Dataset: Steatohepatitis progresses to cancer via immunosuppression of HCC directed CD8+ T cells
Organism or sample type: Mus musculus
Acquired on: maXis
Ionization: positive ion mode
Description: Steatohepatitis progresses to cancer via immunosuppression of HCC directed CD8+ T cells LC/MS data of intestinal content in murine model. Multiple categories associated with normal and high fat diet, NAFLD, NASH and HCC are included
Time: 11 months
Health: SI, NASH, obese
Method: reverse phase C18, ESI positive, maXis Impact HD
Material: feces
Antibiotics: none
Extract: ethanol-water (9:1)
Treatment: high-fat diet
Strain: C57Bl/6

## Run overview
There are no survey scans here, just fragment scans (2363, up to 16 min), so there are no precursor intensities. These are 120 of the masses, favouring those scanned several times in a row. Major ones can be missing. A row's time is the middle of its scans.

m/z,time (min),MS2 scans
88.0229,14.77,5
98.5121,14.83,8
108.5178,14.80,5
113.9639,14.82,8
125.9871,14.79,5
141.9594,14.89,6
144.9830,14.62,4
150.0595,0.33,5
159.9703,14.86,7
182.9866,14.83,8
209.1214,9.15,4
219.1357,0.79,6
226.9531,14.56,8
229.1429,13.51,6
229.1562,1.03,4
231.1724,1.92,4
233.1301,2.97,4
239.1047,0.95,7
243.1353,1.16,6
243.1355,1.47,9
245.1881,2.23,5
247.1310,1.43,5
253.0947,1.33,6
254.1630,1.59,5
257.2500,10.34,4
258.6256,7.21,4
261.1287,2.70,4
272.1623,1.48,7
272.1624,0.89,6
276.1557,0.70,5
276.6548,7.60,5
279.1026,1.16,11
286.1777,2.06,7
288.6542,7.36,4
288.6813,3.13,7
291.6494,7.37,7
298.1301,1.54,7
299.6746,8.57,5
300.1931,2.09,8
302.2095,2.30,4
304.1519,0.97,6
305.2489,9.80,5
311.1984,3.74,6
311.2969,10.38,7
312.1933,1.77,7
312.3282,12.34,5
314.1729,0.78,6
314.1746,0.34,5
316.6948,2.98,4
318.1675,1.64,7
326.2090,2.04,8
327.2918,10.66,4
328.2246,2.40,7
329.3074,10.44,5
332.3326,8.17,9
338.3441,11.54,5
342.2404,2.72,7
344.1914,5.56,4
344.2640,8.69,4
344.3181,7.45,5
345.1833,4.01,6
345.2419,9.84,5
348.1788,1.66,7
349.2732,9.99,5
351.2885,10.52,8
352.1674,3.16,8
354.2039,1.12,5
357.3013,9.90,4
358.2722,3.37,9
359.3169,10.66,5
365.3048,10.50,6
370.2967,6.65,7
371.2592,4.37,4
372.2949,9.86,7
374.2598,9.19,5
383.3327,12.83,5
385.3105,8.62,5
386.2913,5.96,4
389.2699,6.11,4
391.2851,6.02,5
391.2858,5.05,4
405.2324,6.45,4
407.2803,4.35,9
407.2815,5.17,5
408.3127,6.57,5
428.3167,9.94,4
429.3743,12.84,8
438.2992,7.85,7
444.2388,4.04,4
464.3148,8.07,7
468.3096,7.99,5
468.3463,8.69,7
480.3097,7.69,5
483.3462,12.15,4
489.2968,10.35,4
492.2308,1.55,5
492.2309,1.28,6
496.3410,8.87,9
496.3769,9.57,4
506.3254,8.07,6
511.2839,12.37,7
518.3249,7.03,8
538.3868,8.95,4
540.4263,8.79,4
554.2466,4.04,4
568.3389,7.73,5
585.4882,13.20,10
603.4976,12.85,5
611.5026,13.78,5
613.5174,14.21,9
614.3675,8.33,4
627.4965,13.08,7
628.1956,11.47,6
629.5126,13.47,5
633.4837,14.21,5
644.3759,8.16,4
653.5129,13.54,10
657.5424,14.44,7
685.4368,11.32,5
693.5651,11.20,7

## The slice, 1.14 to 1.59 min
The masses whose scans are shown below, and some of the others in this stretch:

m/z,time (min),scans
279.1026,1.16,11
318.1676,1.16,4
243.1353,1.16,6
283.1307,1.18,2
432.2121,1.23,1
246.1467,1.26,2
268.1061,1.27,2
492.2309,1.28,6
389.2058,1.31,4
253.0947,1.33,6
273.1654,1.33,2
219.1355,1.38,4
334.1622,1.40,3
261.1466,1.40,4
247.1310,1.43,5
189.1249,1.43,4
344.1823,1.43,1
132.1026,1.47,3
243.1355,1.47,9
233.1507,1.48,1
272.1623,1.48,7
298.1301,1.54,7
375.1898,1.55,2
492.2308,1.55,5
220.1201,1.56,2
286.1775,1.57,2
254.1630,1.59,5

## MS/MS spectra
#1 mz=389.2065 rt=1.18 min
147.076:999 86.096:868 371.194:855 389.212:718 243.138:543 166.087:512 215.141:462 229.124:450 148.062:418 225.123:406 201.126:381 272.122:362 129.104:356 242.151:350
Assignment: Candidate ion formulas, none certain: C21H29N2O5+, score 0.73. If right, neutral C21H28N2O5, [M+H]+. Assuming C21H29N2O5+: fragments: 371.194 C21H27N2O4+, 229.124 C15H17O2+, 225.123 C11H17N2O3+, 215.141 C10H19N2O3+, 201.126 C9H17N2O3+, 166.087 C9H12NO2+, 148.062 C5H10NO4+, 147.076 C5H11N2O3+, 129.104 C6H13N2O+, 86.096 C5H12N+. Losses from the precursor: H2O to 371.194.

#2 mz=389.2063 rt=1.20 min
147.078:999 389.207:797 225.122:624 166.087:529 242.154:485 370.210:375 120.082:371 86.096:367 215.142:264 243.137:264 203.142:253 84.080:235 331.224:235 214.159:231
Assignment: Best ion formula, uncertain: C16H29N4O7+. This spectrum alone may not be enough to confirm it. (p = 0.57).
Peak assignments:
m/z 389.207 precursor
m/z 214.159 C15H20N+
m/z 166.087 C9H12NO2+
m/z 147.078 C5H11N2O3+
m/z 120.082 C8H10N+
m/z 86.096 C5H12N+
m/z 84.080 C5H10N+

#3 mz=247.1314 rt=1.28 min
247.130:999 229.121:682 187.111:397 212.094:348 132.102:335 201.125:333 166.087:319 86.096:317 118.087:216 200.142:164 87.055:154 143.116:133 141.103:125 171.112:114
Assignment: The ion is C10H19N2O5+. (p = 1.00). Likely class: Carboxylic acids and derivatives.
Peak assignments:
m/z 247.130 precursor
m/z 229.121 C10H17N2O4+ (H2O lost)
m/z 212.094 C10H14NO4+ (H2O + NH3 lost)
m/z 201.125 C9H17N2O3+ (CH2O2 lost)
m/z 171.112 C8H15N2O2+ (C2H4O3 lost)
m/z 166.087 C9H12NO2+
m/z 141.103 C7H13N2O+
m/z 132.102 C6H14NO2+
m/z 118.087 C5H12NO2+
m/z 87.055 C3H7N2O+
m/z 86.096 C5H12N+

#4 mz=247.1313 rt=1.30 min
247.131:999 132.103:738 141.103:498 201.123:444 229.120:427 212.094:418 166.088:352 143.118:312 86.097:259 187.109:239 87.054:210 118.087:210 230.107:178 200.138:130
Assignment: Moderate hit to aspartylleucine, CC(C)CC(NC(=O)C(N)CC(=O)O)C(=O)O; C10H18N2O5 as [M+H]+. The formula is firmer than the structure. (Organic acids and derivatives > Carboxylic acids and derivatives).
Peak assignments:
m/z 247.131 precursor
m/z 229.120 C10H17N2O4+ (H2O lost)
m/z 212.094 C10H14NO4+ (H2O + NH3 lost)
m/z 201.123 C9H17N2O3+ (CH2O2 lost)
m/z 187.109 C8H15N2O3+ (C2H4O2 lost)
m/z 166.088 C9H12NO2+
m/z 143.118 C7H15N2O+
m/z 141.103 C7H13N2O+
m/z 132.103 C6H14NO2+
m/z 87.054 C3H7N2O+
m/z 86.097 C5H12N+

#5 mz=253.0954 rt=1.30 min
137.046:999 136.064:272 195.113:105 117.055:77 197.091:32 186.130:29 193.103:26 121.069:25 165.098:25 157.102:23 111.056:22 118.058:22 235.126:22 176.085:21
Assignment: Tentatively Deoxyinosine, O=c1[nH]cnc2c1ncn2C1CC(O)C(CO)O1 (C10H12N4O4, [M+H]+). (p = 0.58). Likely class: Purine nucleosides.
Peak assignments:
m/z 137.046 C5H5N4O+
m/z 117.055 C5H9O3+
Structure candidates for C10H12N4O4 [M+H]+, most likely first:
0.58 Deoxyinosine, O=c1[nH]cnc2c1ncn2C1CC(O)C(CO)O1
0.42 other

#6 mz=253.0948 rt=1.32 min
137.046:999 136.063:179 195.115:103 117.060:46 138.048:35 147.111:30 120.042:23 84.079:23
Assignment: Tentatively Deoxyinosine, O=c1[nH]cnc2c1ncn2C1CC(O)C(CO)O1 (C10H12N4O4, [M+H]+). (p = 0.59). Likely class: Purine nucleosides.
Peak assignments:
m/z 137.046 C5H5N4O+
Structure candidates for C10H12N4O4 [M+H]+, most likely first:
0.59 Deoxyinosine, O=c1[nH]cnc2c1ncn2C1CC(O)C(CO)O1
0.41 other

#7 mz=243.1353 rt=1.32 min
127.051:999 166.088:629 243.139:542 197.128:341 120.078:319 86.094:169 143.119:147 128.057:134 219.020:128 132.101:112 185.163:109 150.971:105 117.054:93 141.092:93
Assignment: Losses from the precursor: CH2O2 to 197.128. By mass alone: 117.054 C5H9O3+.

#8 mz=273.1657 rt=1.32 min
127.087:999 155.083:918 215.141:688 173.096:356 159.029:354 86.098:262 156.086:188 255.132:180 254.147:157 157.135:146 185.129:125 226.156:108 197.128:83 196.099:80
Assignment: By mass alone: 86.098 C5H12N+. Commonly read as 86.098 (leucine or isoleucine immonium), though other structures fit.

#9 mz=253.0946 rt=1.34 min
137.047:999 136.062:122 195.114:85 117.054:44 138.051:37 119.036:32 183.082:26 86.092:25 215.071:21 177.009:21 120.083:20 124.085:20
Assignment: Tentatively Deoxyinosine, O=c1[nH]cnc2c1ncn2C1CC(O)C(CO)O1 (C10H12N4O4, [M+H]+). (p = 0.59). Likely class: Purine nucleosides.
Peak assignments:
m/z 137.047 C5H5N4O+
m/z 136.062 C4H10NO4+
m/z 117.054 C5H9O3+
Structure candidates for C10H12N4O4 [M+H]+, most likely first:
0.59 Deoxyinosine, O=c1[nH]cnc2c1ncn2C1CC(O)C(CO)O1
0.41 other

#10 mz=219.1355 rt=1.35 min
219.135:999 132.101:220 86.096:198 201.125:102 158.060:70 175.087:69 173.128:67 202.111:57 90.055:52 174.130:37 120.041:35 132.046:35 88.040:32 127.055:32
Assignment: C9H19N2O4+; most likely C9H18N2O4 as [M+H]+. No structure assigned. (p = 0.91). Likely class: Carboxylic acids and derivatives.
Peak assignments:
m/z 219.135 precursor
m/z 201.125 C9H17N2O3+ (H2O lost)
m/z 173.128 C8H17N2O2+ (CH2O2 lost)
m/z 132.101 C6H14NO2+ (C3H5NO2 lost)
m/z 90.055 C3H8NO2+
m/z 88.040 C3H6NO2+
m/z 86.096 C5H12N+
Structure candidates for C9H18N2O4 [M+H]+, most likely first:
0.23 Serylleucine, CC(C)CC(NC(=O)C(N)CO)C(=O)O
0.04 CC(C)CC(NC(=O)C(O)CN)C(=O)O
0.73 other

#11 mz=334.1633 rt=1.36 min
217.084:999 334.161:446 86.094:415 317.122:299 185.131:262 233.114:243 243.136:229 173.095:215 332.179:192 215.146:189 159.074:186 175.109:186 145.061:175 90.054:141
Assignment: By mass alone: 90.054 C3H8NO2+.

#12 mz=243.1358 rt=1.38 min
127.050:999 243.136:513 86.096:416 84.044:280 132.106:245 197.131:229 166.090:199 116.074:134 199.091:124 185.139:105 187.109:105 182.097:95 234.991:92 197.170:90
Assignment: C11H19N2O4+; most likely C11H18N2O4 as [M+H]+. No structure assigned. This scan alone may not settle the call. (p = 0.73).
Peak assignments:
m/z 243.136 precursor
m/z 197.131 C10H17N2O2+ (CH2O2 lost)
m/z 187.109 C8H15N2O3+ (C3H4O lost)
m/z 127.050 C5H7N2O2+
m/z 86.096 C5H12N+
m/z 84.044 C4H6NO+

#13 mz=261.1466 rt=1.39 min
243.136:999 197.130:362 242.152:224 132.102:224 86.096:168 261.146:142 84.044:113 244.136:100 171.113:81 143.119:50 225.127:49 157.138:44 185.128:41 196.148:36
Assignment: Tentatively Glu-Leu, CC(C)CC(NC(=O)C(N)CCC(=O)O)C(=O)O or a related isomer (C11H20N2O5, [M+H]+). (p = 0.50). Likely class: Carboxylic acids and derivatives.
Peak assignments:
m/z 261.146 precursor
m/z 243.136 C11H19N2O4+ (H2O lost)
m/z 197.130 C10H17N2O2+ (CH2O2 + H2O lost)
m/z 185.128 C9H17N2O2+ (C2H4O3 lost)
m/z 171.113 C8H15N2O2+ (C3H6O3 lost)
m/z 143.119 C7H15N2O+
m/z 132.102 C6H14NO2+
m/z 86.096 C5H12N+
m/z 84.044 C4H6NO+
Structure candidates for C11H20N2O5 [M+H]+, most likely first:
0.18 Glu-Leu, CC(C)CC(NC(=O)C(N)CCC(=O)O)C(=O)O
0.14 glutamylisoleucine, CCC(C)C(NC(=O)C(N)CCC(=O)O)C(=O)O
0.05 gamma-Glutamylleucine, CC(C)CC(NC(=O)CCC(N)C(=O)O)C(=O)O
0.63 other

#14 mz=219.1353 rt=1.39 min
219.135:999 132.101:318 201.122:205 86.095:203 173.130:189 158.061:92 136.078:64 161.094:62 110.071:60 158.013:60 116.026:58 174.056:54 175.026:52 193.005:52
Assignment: Tentatively Serylleucine, CC(C)CC(NC(=O)C(N)CO)C(=O)O or a related isomer (C9H18N2O4, [M+H]+). (p = 0.60). Likely class: Carboxylic acids and derivatives.
Peak assignments:
m/z 219.135 precursor
m/z 201.122 C9H17N2O3+ (H2O lost)
m/z 173.130 C8H17N2O2+ (CH2O2 lost)
m/z 161.094 C6H13N2O3+ (C3H6O lost)
m/z 136.078 C8H10NO+
m/z 132.101 C6H14NO2+ (C3H5NO2 lost)
m/z 86.095 C5H12N+

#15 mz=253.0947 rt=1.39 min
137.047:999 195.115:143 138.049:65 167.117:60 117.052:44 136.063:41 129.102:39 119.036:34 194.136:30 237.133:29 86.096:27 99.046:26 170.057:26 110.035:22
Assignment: Tentatively Deoxyinosine, O=c1[nH]cnc2c1ncn2C1CC(O)C(CO)O1 (C10H12N4O4, [M+H]+). (p = 0.56). Likely class: Purine nucleosides.
Peak assignments:
m/z 137.047 C5H5N4O+
m/z 136.063 C4H10NO4+
Structure candidates for C10H12N4O4 [M+H]+, most likely first:
0.56 Deoxyinosine, O=c1[nH]cnc2c1ncn2C1CC(O)C(CO)O1
0.44 other

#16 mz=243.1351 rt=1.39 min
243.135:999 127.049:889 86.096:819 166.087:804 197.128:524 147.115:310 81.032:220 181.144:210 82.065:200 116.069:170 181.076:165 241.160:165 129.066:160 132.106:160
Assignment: Comes out with scan 13, and the two masses fit one molecule, C11H20N2O5, as [M+H]+ there and [M+H-H2O]+ here. So this ion is probably C11H19N2O4+.
Peak assignments:
m/z 243.135 precursor
m/z 197.128 C10H17N2O2+ (CH2O2 lost)
m/z 166.087 C9H12NO2+ (C2H7NO2 lost)
m/z 147.115 C6H15N2O2+ (C5H4O2 lost)
m/z 129.066 C5H9N2O2+
m/z 127.049 C5H7N2O2+
m/z 86.096 C5H12N+
m/z 82.065 C5H8N+

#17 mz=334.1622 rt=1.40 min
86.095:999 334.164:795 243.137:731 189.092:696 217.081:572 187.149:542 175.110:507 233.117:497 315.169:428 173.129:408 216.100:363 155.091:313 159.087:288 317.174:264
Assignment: No confident match or formula.

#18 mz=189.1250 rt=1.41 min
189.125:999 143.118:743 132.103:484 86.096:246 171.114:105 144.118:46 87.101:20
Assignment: The ion is C8H17N2O3+. (p = 1.00). Likely class: Carboxylic acids and derivatives.
Peak assignments:
m/z 189.125 precursor
m/z 171.114 C8H15N2O2+ (H2O lost)
m/z 143.118 C7H15N2O+ (CH2O2 lost)
m/z 132.103 C6H14NO2+ (C2H3NO lost)
m/z 86.096 C5H12N+

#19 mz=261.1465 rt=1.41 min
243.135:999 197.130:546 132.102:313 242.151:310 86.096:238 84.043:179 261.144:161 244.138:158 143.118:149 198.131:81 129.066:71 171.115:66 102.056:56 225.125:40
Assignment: Tentatively Glu-Leu, CC(C)CC(NC(=O)C(N)CCC(=O)O)C(=O)O or a related isomer (C11H20N2O5, [M+H]+). (p = 0.50). Likely class: Carboxylic acids and derivatives.
Peak assignments:
m/z 261.144 precursor
m/z 243.135 C11H19N2O4+ (H2O lost)
m/z 197.130 C10H17N2O2+ (CH2O2 + H2O lost)
m/z 171.115 C8H15N2O2+ (C3H6O3 lost)
m/z 143.118 C7H15N2O+
m/z 132.102 C6H14NO2+
m/z 129.066 C5H9N2O2+
m/z 102.056 C4H8NO2+
m/z 86.096 C5H12N+
m/z 84.043 C4H6NO+
Structure candidates for C11H20N2O5 [M+H]+, most likely first:
0.18 Glu-Leu, CC(C)CC(NC(=O)C(N)CCC(=O)O)C(=O)O
0.14 glutamylisoleucine, CCC(C)C(NC(=O)C(N)CCC(=O)O)C(=O)O
0.05 gamma-Glutamylleucine, CC(C)CC(NC(=O)CCC(N)C(=O)O)C(=O)O
0.63 other

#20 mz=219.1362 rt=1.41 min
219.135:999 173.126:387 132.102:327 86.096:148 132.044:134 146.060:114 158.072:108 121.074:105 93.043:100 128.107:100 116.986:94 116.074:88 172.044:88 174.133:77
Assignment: Best ion formula, uncertain: C9H19N2O4+.

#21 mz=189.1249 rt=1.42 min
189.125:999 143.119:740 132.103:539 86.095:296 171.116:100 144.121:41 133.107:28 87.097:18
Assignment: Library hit: Gly-Leu; C8H16N2O3; [M+H]+; CC(C)CC(NC(=O)CN)C(=O)O. No standard was run, so an isomer is possible. (Carboxylic acids and derivatives).
Peak assignments:
m/z 189.125 precursor
m/z 143.119 C7H15N2O+ (CH2O2 lost)
m/z 132.103 C6H14NO2+ (C2H3NO lost)
m/z 86.095 C5H12N+

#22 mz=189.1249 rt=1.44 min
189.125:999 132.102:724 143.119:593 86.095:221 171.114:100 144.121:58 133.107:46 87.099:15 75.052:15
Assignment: The ion is C8H17N2O3+. (p = 1.00). Likely class: Carboxylic acids and derivatives. Possibly formed in the source.
Peak assignments:
m/z 189.125 precursor
m/z 171.114 C8H15N2O2+ (H2O lost)
m/z 143.119 C7H15N2O+ (CH2O2 lost)
m/z 132.102 C6H14NO2+ (C2H3NO lost)
m/z 86.095 C5H12N+

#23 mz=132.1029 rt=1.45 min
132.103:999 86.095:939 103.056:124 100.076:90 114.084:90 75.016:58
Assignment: The ion is C6H14NO2+. Possibly formed in the source. (p = 1.00).
Peak assignments:
m/z 132.103 precursor
m/z 100.076 C5H10NO+ (CH4O lost)
m/z 86.095 C5H12N+ (CH2O2 lost)

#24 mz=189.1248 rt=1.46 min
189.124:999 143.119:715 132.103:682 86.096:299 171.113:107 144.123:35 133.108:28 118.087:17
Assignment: The ion is C8H17N2O3+. (p = 1.00). Likely class: Carboxylic acids and derivatives. Possibly formed in the source.
Peak assignments:
m/z 189.124 precursor
m/z 171.113 C8H15N2O2+ (H2O lost)
m/z 143.119 C7H15N2O+ (CH2O2 lost)
m/z 132.103 C6H14NO2+ (C2H3NO lost)
m/z 86.096 C5H12N+

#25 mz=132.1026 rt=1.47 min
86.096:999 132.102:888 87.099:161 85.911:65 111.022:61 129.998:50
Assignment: The ion is C6H14NO2+. (p = 1.00). Likely class: Carboxylic acids and derivatives. Possibly formed in the source.
Peak assignments:
m/z 132.102 precursor
m/z 86.096 C5H12N+ (CH2O2 lost)

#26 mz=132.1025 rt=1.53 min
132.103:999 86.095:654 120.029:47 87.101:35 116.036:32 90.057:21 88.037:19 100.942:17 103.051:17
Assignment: Tentatively Leucine, CC(C)CC(N)C(=O)O or a related isomer (C6H13NO2, [M+H]+). (p = 0.54). Likely class: Carboxylic acids and derivatives. This scan alone may not settle the call.
Peak assignments:
m/z 132.103 precursor
m/z 86.095 C5H12N+ (CH2O2 lost)

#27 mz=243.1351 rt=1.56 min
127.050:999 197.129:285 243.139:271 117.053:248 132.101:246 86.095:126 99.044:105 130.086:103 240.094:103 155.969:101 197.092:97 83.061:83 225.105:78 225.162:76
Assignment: Elutes with scan 13, and together they fit one molecule, C11H20N2O5, as [M+H]+ there and [M+H-H2O]+ here. That would make the ion C11H19N2O4+.
Peak assignments:
m/z 197.129 C10H17N2O2+ (CH2O2 lost)
m/z 197.092 C9H13N2O3+ (C2H6O lost)
m/z 132.101 C6H14NO2+
m/z 130.086 C6H12NO2+
m/z 127.050 C5H7N2O2+
m/z 117.053 C5H9O3+
m/z 99.044 C5H7O2+
m/z 83.061 C4H7N2+
Structure candidates for C11H18N2O4 [M+H]+, most likely first:
0.21 Pyroglutamylleucine, CC(C)CC(NC(=O)C1CCC(=O)N1)C(=O)O
0.79 other

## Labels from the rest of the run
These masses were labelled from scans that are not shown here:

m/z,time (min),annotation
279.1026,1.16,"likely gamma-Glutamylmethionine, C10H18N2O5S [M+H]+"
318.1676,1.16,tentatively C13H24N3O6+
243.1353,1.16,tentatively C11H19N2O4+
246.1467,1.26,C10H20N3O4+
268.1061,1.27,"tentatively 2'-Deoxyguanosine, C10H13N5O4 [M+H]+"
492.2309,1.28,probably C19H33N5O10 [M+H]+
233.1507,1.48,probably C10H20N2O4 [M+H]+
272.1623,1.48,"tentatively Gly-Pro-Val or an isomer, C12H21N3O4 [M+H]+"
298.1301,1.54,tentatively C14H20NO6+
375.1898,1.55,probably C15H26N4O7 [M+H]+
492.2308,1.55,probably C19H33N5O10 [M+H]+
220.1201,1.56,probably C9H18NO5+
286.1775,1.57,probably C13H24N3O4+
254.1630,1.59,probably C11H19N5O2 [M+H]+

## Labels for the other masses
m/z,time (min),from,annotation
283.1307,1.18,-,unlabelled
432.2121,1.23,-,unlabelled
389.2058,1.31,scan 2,tentatively C16H29N4O7+
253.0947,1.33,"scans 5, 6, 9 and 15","tentatively Deoxyinosine, C10H12N4O4 [M+H]+"
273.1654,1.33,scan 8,unlabelled
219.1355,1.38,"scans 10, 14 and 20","tentatively Serylleucine or an isomer, C9H18N2O4 [M+H]+"
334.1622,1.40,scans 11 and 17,unlabelled
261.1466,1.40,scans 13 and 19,"tentatively Glu-Leu or an isomer, C11H20N2O5 [M+H]+"
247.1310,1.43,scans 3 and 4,"tentatively aspartylleucine or an isomer, C10H18N2O5 [M+H]+"
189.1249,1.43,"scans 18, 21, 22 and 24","putatively Gly-Leu or an isomer, C8H16N2O3 [M+H]+"
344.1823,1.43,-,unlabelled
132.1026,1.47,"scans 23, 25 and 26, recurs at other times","tentatively Leucine or an isomer, C6H13NO2 [M+H]+ (perhaps background, or a peak's tail)"
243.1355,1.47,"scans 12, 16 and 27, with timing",probably [M+H-H2O]+ of the molecule that gives 261.1466 (tentatively Glu-Leu or an isomer)

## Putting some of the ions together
- At 1.40 min, 2 masses probably come from one molecule, tentatively Glu-Leu or an isomer (C11H20N2O5): 261.1466 [M+H]+ and 243.1355 [M+H-H2O]+.